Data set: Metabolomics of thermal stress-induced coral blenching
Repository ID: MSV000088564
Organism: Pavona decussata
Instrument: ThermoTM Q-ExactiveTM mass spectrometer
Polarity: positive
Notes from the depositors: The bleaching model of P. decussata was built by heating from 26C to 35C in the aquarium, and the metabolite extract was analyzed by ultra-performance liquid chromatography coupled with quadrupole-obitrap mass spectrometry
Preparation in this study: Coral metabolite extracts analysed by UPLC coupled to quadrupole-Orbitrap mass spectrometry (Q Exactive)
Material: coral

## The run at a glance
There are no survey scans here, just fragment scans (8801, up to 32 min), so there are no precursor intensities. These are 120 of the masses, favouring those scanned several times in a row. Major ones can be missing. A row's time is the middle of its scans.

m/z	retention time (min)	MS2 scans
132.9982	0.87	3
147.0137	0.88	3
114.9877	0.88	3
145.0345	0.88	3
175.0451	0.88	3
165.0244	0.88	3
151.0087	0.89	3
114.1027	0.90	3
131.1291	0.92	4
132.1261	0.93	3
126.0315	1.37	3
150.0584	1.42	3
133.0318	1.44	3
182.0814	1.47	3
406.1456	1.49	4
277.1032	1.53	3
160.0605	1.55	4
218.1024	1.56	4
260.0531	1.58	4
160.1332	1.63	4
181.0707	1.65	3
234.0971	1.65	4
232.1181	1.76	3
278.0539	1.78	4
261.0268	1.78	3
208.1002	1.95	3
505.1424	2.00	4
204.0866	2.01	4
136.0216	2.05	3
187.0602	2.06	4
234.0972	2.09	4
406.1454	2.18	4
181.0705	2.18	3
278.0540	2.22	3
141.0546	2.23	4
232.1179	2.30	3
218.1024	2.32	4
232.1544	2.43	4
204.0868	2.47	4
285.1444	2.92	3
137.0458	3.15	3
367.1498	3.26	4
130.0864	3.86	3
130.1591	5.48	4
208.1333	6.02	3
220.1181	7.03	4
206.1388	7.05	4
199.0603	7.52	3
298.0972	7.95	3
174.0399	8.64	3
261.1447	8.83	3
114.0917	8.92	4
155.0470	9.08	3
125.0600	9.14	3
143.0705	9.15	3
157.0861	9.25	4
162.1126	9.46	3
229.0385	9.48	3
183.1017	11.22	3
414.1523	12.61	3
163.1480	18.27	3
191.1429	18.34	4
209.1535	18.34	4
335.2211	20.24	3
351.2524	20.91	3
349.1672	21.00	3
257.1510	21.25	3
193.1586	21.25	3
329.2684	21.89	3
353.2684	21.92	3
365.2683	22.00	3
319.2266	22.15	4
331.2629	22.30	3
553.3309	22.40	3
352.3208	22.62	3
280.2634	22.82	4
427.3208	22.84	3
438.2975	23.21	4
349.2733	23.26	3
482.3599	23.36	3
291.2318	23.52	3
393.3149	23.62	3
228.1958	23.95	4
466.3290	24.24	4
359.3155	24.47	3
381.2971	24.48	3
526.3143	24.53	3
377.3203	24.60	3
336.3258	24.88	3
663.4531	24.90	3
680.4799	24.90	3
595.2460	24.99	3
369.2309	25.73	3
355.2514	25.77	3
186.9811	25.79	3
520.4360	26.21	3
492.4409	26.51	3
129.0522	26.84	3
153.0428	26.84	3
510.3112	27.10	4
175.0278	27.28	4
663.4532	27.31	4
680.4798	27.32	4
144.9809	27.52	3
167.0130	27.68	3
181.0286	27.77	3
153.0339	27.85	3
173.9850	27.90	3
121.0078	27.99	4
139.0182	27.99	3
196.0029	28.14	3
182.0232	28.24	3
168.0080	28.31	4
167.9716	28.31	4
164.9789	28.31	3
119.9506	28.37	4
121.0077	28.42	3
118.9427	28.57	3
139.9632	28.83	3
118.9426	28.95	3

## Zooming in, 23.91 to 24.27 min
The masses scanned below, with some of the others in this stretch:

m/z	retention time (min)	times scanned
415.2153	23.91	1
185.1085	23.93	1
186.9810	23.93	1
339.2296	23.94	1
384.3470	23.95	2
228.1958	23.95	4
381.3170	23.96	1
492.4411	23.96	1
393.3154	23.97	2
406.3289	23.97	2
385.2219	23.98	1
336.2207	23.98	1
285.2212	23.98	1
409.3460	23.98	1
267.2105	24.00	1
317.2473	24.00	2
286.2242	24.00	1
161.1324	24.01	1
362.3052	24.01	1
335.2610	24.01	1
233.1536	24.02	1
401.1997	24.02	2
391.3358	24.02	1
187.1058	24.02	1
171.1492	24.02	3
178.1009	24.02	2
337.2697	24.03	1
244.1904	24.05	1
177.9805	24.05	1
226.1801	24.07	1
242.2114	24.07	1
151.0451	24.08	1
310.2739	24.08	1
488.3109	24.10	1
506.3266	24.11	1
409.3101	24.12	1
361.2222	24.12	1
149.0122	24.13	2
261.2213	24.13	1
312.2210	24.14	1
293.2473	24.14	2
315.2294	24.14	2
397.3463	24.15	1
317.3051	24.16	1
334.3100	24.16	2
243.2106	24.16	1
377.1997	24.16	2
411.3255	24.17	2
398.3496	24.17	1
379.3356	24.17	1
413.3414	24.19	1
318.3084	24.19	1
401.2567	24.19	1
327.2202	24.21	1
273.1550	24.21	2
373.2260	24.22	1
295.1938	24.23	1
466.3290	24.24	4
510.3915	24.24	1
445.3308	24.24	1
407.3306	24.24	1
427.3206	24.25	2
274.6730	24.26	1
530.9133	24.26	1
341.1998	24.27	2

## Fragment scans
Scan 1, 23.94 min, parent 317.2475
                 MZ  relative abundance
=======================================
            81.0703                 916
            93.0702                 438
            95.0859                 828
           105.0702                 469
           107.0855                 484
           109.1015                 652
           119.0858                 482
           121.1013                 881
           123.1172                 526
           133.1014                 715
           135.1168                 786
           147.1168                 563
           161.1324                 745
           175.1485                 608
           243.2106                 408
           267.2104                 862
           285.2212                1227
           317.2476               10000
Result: Ion formula C21H33O2+; adduct and structure open.
Assigned peaks: 317.2476 precursor | 285.2212 C20H29O+ | 267.2104 C20H27+ | 243.2106 C18H27+ | 175.1485 C13H19+ | 161.1324 C12H17+ | 147.1168 C11H15+ | 135.1168 C10H15+ | 133.1014 C10H13+ | 123.1172 C9H15+ | 121.1013 C9H13+ | 119.0858 C9H11+ | 109.1015 C8H13+ | 107.0855 C8H11+ | 105.0702 C8H9+ | 95.0859 C7H11+ | 93.0702 C7H9+ | 81.0703 C6H9+

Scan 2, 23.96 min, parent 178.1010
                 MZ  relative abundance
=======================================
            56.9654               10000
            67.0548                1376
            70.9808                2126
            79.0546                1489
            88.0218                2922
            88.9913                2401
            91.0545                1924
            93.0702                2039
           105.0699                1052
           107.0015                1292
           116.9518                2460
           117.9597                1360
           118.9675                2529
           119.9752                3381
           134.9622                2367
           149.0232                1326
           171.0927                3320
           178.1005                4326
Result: Unassigned.

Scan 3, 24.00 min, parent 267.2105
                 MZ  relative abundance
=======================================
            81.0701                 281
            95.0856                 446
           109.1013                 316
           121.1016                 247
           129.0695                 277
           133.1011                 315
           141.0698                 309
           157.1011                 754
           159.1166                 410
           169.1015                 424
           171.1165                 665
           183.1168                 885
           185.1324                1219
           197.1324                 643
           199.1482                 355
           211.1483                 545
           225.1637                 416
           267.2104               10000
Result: Ion formula C20H27+; adduct and structure open.
Assigned peaks: 267.2104 precursor | 225.1637 C17H21+ | 211.1483 C16H19+ | 199.1482 C15H19+ | 197.1324 C15H17+ | 185.1324 C14H17+ | 183.1168 C14H15+ | 171.1165 C13H15+ | 169.1015 C13H13+ | 159.1166 C12H15+ | 157.1011 C12H13+ | 141.0698 C11H9+ | 133.1011 C10H13+ | 129.0695 C10H9+ | 121.1016 C9H13+ | 109.1013 C8H13+ | 95.0856 C7H11+ | 81.0701 C6H9+

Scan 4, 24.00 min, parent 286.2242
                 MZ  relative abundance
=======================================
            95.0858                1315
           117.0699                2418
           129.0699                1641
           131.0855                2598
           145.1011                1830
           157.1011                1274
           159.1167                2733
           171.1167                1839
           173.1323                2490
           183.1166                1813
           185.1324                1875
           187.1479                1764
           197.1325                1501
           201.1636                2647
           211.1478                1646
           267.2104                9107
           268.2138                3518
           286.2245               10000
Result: Tentatively the lipid FA 20:5 (C20H30O2, [M+H-H2O]+). What was isolated is the M+1 isotope of that ion.

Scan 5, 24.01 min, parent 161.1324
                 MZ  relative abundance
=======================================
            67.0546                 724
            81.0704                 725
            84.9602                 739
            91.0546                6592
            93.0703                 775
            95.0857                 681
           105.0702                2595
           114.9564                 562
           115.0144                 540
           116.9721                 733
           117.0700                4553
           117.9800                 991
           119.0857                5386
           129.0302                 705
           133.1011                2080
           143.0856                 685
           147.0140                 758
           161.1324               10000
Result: Ion formula C12H17+; adduct and structure open.
Assigned peaks: 161.1324 precursor | 133.1011 C10H13+ | 119.0857 C9H11+ | 117.0700 C9H9+ | 105.0702 C8H9+ | 95.0857 C7H11+ | 93.0703 C7H9+ | 91.0546 C7H7+ | 81.0704 C6H9+ | 67.0546 C5H7+

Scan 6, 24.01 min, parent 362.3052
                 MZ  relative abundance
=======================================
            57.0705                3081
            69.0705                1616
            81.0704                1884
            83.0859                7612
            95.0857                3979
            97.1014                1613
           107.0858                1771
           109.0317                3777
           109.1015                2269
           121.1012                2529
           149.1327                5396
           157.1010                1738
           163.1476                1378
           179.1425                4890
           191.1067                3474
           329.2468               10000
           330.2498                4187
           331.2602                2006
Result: Best ion formula, uncertain: C23H40NO2+. The call may need more than this one scan.
Possible structures for C23H40NO2 [M]+ (probability): C[N+](C)(CCCCCCCCCCCCCC(=O)O)Cc1ccccc1 (0.41) | not listed (0.59)
Assigned peaks: 191.1067 C12H15O2+ | 179.1425 C12H19O+ | 163.1476 C12H19+ | 157.1010 C12H13+ | 149.1327 C11H17+ | 121.1012 C9H13+ | 109.1015 C8H13+ | 107.0858 C8H11+ | 97.1014 C7H13+ | 95.0857 C7H11+ | 83.0859 C6H11+ | 81.0704 C6H9+ | 69.0705 C5H9+ | 57.0705 C4H9+

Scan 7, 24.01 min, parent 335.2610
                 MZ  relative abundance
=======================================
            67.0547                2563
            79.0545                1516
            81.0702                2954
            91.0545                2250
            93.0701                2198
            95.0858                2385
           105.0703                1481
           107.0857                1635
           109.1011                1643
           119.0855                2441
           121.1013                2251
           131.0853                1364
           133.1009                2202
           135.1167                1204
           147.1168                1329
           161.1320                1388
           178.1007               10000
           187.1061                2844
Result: Small ions: 135.1167 C10H15+, 133.1009 C10H13+, 131.0853 C10H11+, 121.1013 C9H13+, 119.0855 C9H11+, 109.1011 C8H13+, 107.0857 C8H11+, 105.0703 C8H9+, 95.0858 C7H11+, 93.0701 C7H9+, 91.0545 C7H7+, 81.0702 C6H9+, 79.0545 C6H7+, 67.0547 C5H7+. Possible markers: 91.0545 (benzyl or tropylium).

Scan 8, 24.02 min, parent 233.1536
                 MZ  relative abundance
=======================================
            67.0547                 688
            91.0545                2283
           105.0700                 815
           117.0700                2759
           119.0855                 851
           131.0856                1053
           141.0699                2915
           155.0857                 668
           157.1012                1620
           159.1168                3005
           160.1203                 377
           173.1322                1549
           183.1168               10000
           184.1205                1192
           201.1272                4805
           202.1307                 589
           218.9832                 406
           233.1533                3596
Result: Ion formula C15H21O2+; adduct and structure open.
Assigned peaks: 233.1533 precursor | 201.1272 C14H17O+ | 183.1168 C14H15+ | 173.1322 C13H17+ | 159.1168 C12H15+ | 157.1012 C12H13+ | 155.0857 C12H11+ | 131.0856 C10H11+ | 119.0855 C9H11+ | 117.0700 C9H9+ | 105.0700 C8H9+ | 91.0545 C7H7+ | 67.0547 C5H7+

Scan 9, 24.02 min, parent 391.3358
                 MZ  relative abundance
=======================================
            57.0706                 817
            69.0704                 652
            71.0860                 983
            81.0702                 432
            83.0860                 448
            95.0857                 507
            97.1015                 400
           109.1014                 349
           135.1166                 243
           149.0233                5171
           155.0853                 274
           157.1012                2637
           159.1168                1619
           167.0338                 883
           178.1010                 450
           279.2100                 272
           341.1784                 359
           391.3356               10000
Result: Ion formula C29H43+; adduct and structure open. Another ion of the same compound would help confirm this.
Assigned peaks: 391.3356 precursor | 159.1168 C12H15+ | 157.1012 C12H13+ | 155.0853 C12H11+ | 135.1166 C10H15+ | 109.1014 C8H13+ | 97.1015 C7H13+ | 95.0857 C7H11+ | 83.0860 C6H11+ | 81.0702 C6H9+ | 71.0860 C5H11+ | 69.0704 C5H9+ | 57.0706 C4H9+

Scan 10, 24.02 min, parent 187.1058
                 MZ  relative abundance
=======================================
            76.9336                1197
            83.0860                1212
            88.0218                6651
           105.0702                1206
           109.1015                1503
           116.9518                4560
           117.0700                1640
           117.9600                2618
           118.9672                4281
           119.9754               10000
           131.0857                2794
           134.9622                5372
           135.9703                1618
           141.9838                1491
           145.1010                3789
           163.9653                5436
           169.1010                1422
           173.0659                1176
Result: No annotation.

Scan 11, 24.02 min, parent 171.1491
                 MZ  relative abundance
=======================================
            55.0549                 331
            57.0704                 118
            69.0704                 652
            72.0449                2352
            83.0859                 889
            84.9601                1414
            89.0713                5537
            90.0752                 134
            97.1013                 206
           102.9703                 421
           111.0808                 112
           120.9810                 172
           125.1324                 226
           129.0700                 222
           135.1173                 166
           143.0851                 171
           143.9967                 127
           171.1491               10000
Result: Tentatively 3-Cyclohexyl-1,1-dimethylurea, CN(C)C(=O)NC1CCCCC1 (C9H18N2O, [M+H]+).
Possible structures for C9H18N2O [M+H]+ (probability): 3-Cyclohexyl-1,1-dimethylurea, CN(C)C(=O)NC1CCCCC1 (0.62) | not listed (0.38)
Assigned peaks: 171.1491 precursor | 89.0713 C3H9N2O+ | 83.0859 C6H11+ | 72.0449 C3H6NO+ | 69.0704 C5H9+ | 55.0549 C4H7+

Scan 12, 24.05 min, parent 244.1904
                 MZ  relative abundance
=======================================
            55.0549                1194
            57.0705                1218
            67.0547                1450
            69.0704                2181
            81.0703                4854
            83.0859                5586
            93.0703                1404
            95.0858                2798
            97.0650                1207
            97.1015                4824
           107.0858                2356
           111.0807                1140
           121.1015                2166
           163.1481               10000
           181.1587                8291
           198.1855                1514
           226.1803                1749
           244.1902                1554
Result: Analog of Brassylic acid (O=C(O)CCCCCCCCCCCC(=O)O); mass difference -0.9840, +HN -O. Formula C13H25NO3, [M+H]+. Most simply O replaced by NH (such as acid to amide), position undetermined. The scaffold is a hypothesis.
Assigned peaks: 244.1902 precursor | 226.1803 C13H24NO2+ | 198.1855 C12H24NO+ | 181.1587 C12H21O+ | 163.1481 C12H19+ | 121.1015 C9H13+ | 111.0807 C7H11O+ | 107.0858 C8H11+ | 97.1015 C7H13+ | 97.0650 C6H9O+ | 95.0858 C7H11+ | 93.0703 C7H9+ | 83.0859 C6H11+ | 81.0703 C6H9+ | 69.0704 C5H9+ | 67.0547 C5H7+ | 57.0705 C4H9+ | 55.0549 C4H7+

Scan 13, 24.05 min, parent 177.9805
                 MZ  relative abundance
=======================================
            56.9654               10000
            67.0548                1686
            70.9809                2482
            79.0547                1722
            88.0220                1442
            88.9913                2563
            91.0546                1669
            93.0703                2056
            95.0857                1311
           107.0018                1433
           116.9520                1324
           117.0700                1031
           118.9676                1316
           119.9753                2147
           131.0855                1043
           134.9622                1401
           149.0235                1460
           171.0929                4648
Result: Reads as inorganic or metal-containing ion. This scan alone may not settle the call.

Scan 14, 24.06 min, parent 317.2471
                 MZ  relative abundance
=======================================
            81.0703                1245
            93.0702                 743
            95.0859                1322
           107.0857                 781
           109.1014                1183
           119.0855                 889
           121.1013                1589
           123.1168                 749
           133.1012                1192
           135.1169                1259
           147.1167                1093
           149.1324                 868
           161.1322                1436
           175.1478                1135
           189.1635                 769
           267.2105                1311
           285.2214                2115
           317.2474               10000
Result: Ion formula C21H33O2+; adduct and structure open.
Assigned peaks: 317.2474 precursor | 285.2214 C20H29O+ | 267.2105 C20H27+ | 189.1635 C14H21+ | 175.1478 C13H19+ | 161.1322 C12H17+ | 149.1324 C11H17+ | 147.1167 C11H15+ | 135.1169 C10H15+ | 133.1012 C10H13+ | 123.1168 C9H15+ | 121.1013 C9H13+ | 119.0855 C9H11+ | 109.1014 C8H13+ | 107.0857 C8H11+ | 95.0859 C7H11+ | 93.0702 C7H9+ | 81.0703 C6H9+

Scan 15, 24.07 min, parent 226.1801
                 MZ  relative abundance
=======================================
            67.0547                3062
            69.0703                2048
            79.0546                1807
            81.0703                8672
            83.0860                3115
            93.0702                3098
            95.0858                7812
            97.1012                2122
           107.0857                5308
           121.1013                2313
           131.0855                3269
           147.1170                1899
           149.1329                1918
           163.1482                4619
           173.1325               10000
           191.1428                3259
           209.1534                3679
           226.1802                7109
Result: Comes out with scan 12, and the two masses fit one molecule, C13H25NO3, as [M+H]+ there and [M+H-H2O]+ here. That would make the ion C13H24NO2+.
Assigned peaks: 226.1802 precursor | 209.1534 C13H21O2+ | 191.1428 C13H19O+ | 173.1325 C13H17+ | 163.1482 C12H19+ | 149.1329 C11H17+ | 147.1170 C11H15+ | 131.0855 C10H11+ | 121.1013 C9H13+ | 107.0857 C8H11+ | 97.1012 C7H13+ | 95.0858 C7H11+ | 93.0702 C7H9+ | 83.0860 C6H11+ | 81.0703 C6H9+ | 79.0546 C6H7+ | 69.0703 C5H9+ | 67.0547 C5H7+

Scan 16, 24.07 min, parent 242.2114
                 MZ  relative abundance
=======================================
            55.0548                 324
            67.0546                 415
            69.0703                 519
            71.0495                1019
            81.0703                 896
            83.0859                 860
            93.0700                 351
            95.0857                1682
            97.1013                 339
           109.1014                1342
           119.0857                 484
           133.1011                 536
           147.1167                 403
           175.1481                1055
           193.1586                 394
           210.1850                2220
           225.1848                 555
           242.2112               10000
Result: Ion formula C14H28NO2+; adduct and structure open.
Assigned peaks: 242.2112 precursor | 225.1848 C14H25O2+ | 210.1850 C13H24NO+ | 193.1586 C13H21O+ | 175.1481 C13H19+ | 147.1167 C11H15+ | 133.1011 C10H13+ | 119.0857 C9H11+ | 109.1014 C8H13+ | 97.1013 C7H13+ | 95.0857 C7H11+ | 93.0700 C7H9+ | 83.0859 C6H11+ | 81.0703 C6H9+ | 71.0495 C4H7O+ | 69.0703 C5H9+ | 67.0546 C5H7+ | 55.0548 C4H7+

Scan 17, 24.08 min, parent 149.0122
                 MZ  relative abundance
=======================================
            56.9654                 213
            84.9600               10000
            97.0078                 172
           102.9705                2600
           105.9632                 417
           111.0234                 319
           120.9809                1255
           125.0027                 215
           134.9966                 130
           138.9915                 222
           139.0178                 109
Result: Probably not a sample metabolite as such: calcium adduct ion, CaC3H9O4+.

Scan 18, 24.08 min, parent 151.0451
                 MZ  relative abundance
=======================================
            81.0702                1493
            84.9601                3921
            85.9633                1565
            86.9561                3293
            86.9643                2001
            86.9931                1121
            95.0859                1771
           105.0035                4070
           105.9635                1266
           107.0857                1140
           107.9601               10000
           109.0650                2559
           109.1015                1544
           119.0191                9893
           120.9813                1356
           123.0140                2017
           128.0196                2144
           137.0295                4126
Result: Mass differences fit C2H4 to 123.0140, CH4O to 119.0191, C2H6O to 105.0035.

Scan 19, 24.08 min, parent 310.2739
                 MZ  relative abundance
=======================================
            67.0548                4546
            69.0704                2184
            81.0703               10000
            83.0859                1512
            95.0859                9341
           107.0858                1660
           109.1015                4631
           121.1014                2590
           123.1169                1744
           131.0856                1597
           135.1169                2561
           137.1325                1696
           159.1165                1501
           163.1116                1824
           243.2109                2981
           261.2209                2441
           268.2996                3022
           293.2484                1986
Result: Ion formula C19H36NO2+; adduct and structure open.
Assigned peaks: 293.2484 C19H33O2+ | 261.2209 C18H29O+ | 243.2109 C18H27+ | 163.1116 C11H15O+ | 159.1165 C12H15+ | 137.1325 C10H17+ | 135.1169 C10H15+ | 131.0856 C10H11+ | 123.1169 C9H15+ | 121.1014 C9H13+ | 109.1015 C8H13+ | 107.0858 C8H11+ | 95.0859 C7H11+ | 83.0859 C6H11+ | 81.0703 C6H9+ | 69.0704 C5H9+ | 67.0548 C5H7+

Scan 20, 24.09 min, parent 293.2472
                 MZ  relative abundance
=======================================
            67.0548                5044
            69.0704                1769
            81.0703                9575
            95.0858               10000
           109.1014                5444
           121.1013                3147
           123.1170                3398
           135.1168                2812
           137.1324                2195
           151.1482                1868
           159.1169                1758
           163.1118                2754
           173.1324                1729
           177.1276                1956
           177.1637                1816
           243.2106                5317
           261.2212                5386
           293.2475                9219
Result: Ion formula C19H33O2+; adduct and structure open. Likely class: Fatty Acyls.
Assigned peaks: 293.2475 precursor | 261.2212 C18H29O+ | 243.2106 C18H27+ | 177.1637 C13H21+ | 177.1276 C12H17O+ | 163.1118 C11H15O+ | 159.1169 C12H15+ | 151.1482 C11H19+ | 137.1324 C10H17+ | 135.1168 C10H15+ | 123.1170 C9H15+ | 121.1013 C9H13+ | 109.1014 C8H13+ | 95.0858 C7H11+ | 81.0703 C6H9+ | 69.0704 C5H9+ | 67.0548 C5H7+

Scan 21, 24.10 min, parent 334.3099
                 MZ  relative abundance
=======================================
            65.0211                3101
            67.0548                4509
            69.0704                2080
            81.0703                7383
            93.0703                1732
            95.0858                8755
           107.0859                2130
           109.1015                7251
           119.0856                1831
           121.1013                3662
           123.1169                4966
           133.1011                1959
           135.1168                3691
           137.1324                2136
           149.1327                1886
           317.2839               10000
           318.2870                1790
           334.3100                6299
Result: Ion formula C22H40NO+; adduct and structure open. Likely class: Fatty Acyls.
Assigned peaks: 334.3100 precursor | 317.2839 C22H37O+ | 149.1327 C11H17+ | 137.1324 C10H17+ | 135.1168 C10H15+ | 133.1011 C10H13+ | 123.1169 C9H15+ | 121.1013 C9H13+ | 119.0856 C9H11+ | 109.1015 C8H13+ | 107.0859 C8H11+ | 95.0858 C7H11+ | 93.0703 C7H9+ | 81.0703 C6H9+ | 69.0704 C5H9+ | 67.0548 C5H7+

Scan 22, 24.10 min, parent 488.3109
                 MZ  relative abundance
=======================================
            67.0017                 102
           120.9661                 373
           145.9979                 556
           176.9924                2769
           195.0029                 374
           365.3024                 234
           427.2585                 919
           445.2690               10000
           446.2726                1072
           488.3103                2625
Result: Likely the lipid LPE O-18:1 (C23H48NO6P, [M+Na]+).
Assigned peaks: 488.3103 precursor | 445.2690 C21H43NaO6P+ | 427.2585 C21H41NaO5P+ | 176.9924 C3H7NaO5P+ | 145.9979 C2H6NNaO3P+

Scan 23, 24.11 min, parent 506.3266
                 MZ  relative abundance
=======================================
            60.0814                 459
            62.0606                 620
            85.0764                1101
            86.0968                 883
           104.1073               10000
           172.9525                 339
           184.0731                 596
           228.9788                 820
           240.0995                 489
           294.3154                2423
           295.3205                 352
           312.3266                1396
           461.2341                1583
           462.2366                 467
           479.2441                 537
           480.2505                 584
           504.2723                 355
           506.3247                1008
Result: Best ion formula, uncertain: C32H44NO4+.
Assigned peaks: 506.3247 precursor | 104.1073 C5H14NO+ | 86.0968 C5H12N+ | 62.0606 C2H8NO+ | 60.0814 C3H10N+

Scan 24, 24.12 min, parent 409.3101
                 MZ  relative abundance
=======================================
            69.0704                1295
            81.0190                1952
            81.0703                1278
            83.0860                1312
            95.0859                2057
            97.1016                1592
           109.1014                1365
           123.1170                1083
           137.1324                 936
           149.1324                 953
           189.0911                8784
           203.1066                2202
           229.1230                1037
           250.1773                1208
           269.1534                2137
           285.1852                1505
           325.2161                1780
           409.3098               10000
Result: Ion formula C28H41O2+; adduct and structure open.
Assigned peaks: 409.3098 precursor | 325.2161 C22H29O2+ | 285.1852 C19H25O2+ | 269.1534 C18H21O2+ | 229.1230 C15H17O2+ | 203.1066 C13H15O2+ | 189.0911 C12H13O2+ | 149.1324 C11H17+ | 137.1324 C10H17+ | 123.1170 C9H15+ | 109.1014 C8H13+ | 97.1016 C7H13+ | 95.0859 C7H11+ | 83.0860 C6H11+ | 81.0703 C6H9+ | 69.0704 C5H9+

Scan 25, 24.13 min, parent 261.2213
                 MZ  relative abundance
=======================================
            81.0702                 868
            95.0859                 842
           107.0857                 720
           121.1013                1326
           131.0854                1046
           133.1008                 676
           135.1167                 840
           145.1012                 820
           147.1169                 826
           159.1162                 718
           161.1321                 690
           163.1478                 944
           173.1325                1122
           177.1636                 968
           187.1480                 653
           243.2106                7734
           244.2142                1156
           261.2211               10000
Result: Tentatively the lipid FA 18:3 (C18H30O2, [M+H-H2O]+).
Assigned peaks: 261.2211 precursor | 243.2106 C18H27+ | 187.1480 C14H19+ | 177.1636 C13H21+ | 173.1325 C13H17+ | 163.1478 C12H19+ | 161.1321 C12H17+ | 159.1162 C12H15+ | 147.1169 C11H15+ | 145.1012 C11H13+ | 135.1167 C10H15+ | 133.1008 C10H13+ | 131.0854 C10H11+ | 121.1013 C9H13+ | 107.0857 C8H11+ | 95.0859 C7H11+ | 81.0702 C6H9+

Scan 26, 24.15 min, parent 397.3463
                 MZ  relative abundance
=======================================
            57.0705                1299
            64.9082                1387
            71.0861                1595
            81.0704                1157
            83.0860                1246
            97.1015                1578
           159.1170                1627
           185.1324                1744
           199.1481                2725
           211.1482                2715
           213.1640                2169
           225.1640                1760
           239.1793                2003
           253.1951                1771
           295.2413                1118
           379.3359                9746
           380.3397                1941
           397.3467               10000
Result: Ion formula C28H45O+; adduct and structure open. Likely class: Steroids and steroid derivatives.
Assigned peaks: 397.3467 precursor | 379.3359 C28H43+ | 253.1951 C19H25+ | 239.1793 C18H23+ | 225.1640 C17H21+ | 213.1640 C16H21+ | 211.1482 C16H19+ | 199.1481 C15H19+ | 185.1324 C14H17+ | 159.1170 C12H15+ | 97.1015 C7H13+ | 83.0860 C6H11+ | 81.0704 C6H9+ | 71.0861 C5H11+ | 57.0705 C4H9+

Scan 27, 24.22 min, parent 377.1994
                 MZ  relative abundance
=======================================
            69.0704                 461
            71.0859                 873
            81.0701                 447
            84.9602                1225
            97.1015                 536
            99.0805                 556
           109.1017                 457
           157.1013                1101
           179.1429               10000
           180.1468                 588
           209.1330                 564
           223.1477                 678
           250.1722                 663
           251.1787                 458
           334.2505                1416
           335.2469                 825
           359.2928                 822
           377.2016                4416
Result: Small ions: 157.1013 C12H13+, 99.0805 C6H11O+, 97.1015 C7H13+, 71.0859 C5H11+.

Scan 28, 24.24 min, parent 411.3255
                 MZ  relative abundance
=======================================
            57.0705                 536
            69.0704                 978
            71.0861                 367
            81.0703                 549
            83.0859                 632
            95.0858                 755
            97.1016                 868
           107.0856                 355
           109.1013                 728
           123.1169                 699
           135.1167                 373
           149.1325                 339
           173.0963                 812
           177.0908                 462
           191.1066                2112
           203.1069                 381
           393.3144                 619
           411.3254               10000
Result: Tentatively CC(C)C(C)C=CC(C)C1CCC2C3=C(CCC21C)C1(C)CCC(O)CC1=CC3=O or a related isomer (C28H42O2, [M+H]+). Likely class: Steroids and steroid derivatives.
Possible structures (probability): CC(C)C(C)C=CC(C)C1CCC2C3=C(CCC21C)C1(C)CCC(O)CC1=CC3=O as [M+H]+ (0.44) | Ergosterol peroxide, CC(C)C(C)C=CC(C)C1CCC2C1(C)CCC1C23C=CC2(CC(O)CCC12C)OO3 as [M+H-H2O]+ (0.04) | not listed (0.52)
Assigned peaks: 411.3254 precursor | 203.1069 C13H15O2+ | 191.1066 C12H15O2+ | 177.0908 C11H13O2+ | 173.0963 C12H13O+ | 149.1325 C11H17+ | 135.1167 C10H15+ | 123.1169 C9H15+ | 109.1013 C8H13+ | 107.0856 C8H11+ | 97.1016 C7H13+ | 95.0858 C7H11+ | 83.0859 C6H11+ | 81.0703 C6H9+ | 71.0861 C5H11+ | 69.0704 C5H9+ | 57.0705 C4H9+

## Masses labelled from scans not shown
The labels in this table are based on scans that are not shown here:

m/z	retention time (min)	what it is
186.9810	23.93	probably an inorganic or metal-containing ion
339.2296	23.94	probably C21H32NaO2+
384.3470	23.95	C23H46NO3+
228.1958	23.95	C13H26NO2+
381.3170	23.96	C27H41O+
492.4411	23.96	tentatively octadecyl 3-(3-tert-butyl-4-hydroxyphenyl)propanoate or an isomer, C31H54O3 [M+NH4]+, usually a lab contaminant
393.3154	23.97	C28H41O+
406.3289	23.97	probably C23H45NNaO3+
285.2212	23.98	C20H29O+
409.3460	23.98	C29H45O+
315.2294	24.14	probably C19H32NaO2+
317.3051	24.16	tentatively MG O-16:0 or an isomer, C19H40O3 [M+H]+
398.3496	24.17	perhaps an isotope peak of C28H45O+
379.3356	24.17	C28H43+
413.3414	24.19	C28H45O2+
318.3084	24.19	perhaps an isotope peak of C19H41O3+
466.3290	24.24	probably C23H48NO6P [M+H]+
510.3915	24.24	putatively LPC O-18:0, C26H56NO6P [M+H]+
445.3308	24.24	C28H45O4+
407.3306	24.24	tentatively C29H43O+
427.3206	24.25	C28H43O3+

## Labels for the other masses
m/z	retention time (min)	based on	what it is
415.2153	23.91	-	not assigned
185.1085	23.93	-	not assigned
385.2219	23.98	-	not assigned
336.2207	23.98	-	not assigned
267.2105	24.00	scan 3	C20H27+
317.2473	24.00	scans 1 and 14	C21H33O2+
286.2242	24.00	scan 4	perhaps an isotope peak of C20H29O+
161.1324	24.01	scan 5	C12H17+
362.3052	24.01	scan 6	tentatively C23H40NO2+
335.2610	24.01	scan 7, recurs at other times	not assigned (perhaps background, or a peak's tail)
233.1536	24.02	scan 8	C15H21O2+
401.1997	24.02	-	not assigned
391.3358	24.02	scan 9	probably C29H43+
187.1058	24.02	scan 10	not assigned
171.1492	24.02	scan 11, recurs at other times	tentatively 3-Cyclohexyl-1,1-dimethylurea, C9H18N2O [M+H]+ (perhaps background, or a peak's tail)
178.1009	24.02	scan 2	not assigned
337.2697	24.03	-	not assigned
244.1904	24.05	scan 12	probably C13H25NO3 [M+H]+
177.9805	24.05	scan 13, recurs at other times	probably an inorganic or metal-containing ion (perhaps background, or a peak's tail)
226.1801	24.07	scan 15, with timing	probably [M+H-H2O]+ of the molecule that gives 244.1904 (C13H25NO3)
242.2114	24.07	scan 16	C14H28NO2+
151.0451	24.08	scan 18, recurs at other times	not assigned (perhaps background, or a peak's tail)
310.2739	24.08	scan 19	C19H36NO2+
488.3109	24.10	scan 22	likely LPE O-18:1, C23H48NO6P [M+Na]+
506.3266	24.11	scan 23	tentatively C32H44NO4+
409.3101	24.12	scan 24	C28H41O2+
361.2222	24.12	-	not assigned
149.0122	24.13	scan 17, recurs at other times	probably a calcium adduct ion (perhaps background, or a peak's tail)
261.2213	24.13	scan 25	tentatively FA 18:3, C18H30O2 [M+H-H2O]+
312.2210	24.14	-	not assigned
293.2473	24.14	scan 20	C19H33O2+
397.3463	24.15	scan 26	C28H45O+
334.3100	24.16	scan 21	C22H40NO+
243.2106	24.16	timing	probably [M+H-2H2O]+ of the molecule that gives 261.2213 (tentatively FA 18:3)
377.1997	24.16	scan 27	not assigned
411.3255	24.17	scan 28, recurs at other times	tentatively CC(C)C(C)C=CC(C)C1CCC2C3=C(CCC21C)C1(C)CCC(O)CC1=CC3=O or an isomer, C28H42O2 [M+H]+ (perhaps background, or a peak's tail)
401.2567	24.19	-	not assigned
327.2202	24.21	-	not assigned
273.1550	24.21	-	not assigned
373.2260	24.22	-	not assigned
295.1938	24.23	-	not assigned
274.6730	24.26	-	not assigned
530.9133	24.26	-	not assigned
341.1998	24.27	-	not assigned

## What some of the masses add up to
- At 24.05 min, 2 masses probably come from one molecule, C13H25NO3: 244.1904 [M+H]+ and 226.1801 [M+H-H2O]+.
- At 24.13 min, 2 masses probably come from one molecule, tentatively FA 18:3 (C18H30O2): 261.2213 [M+H-H2O]+ and 243.2106 [M+H-2H2O]+.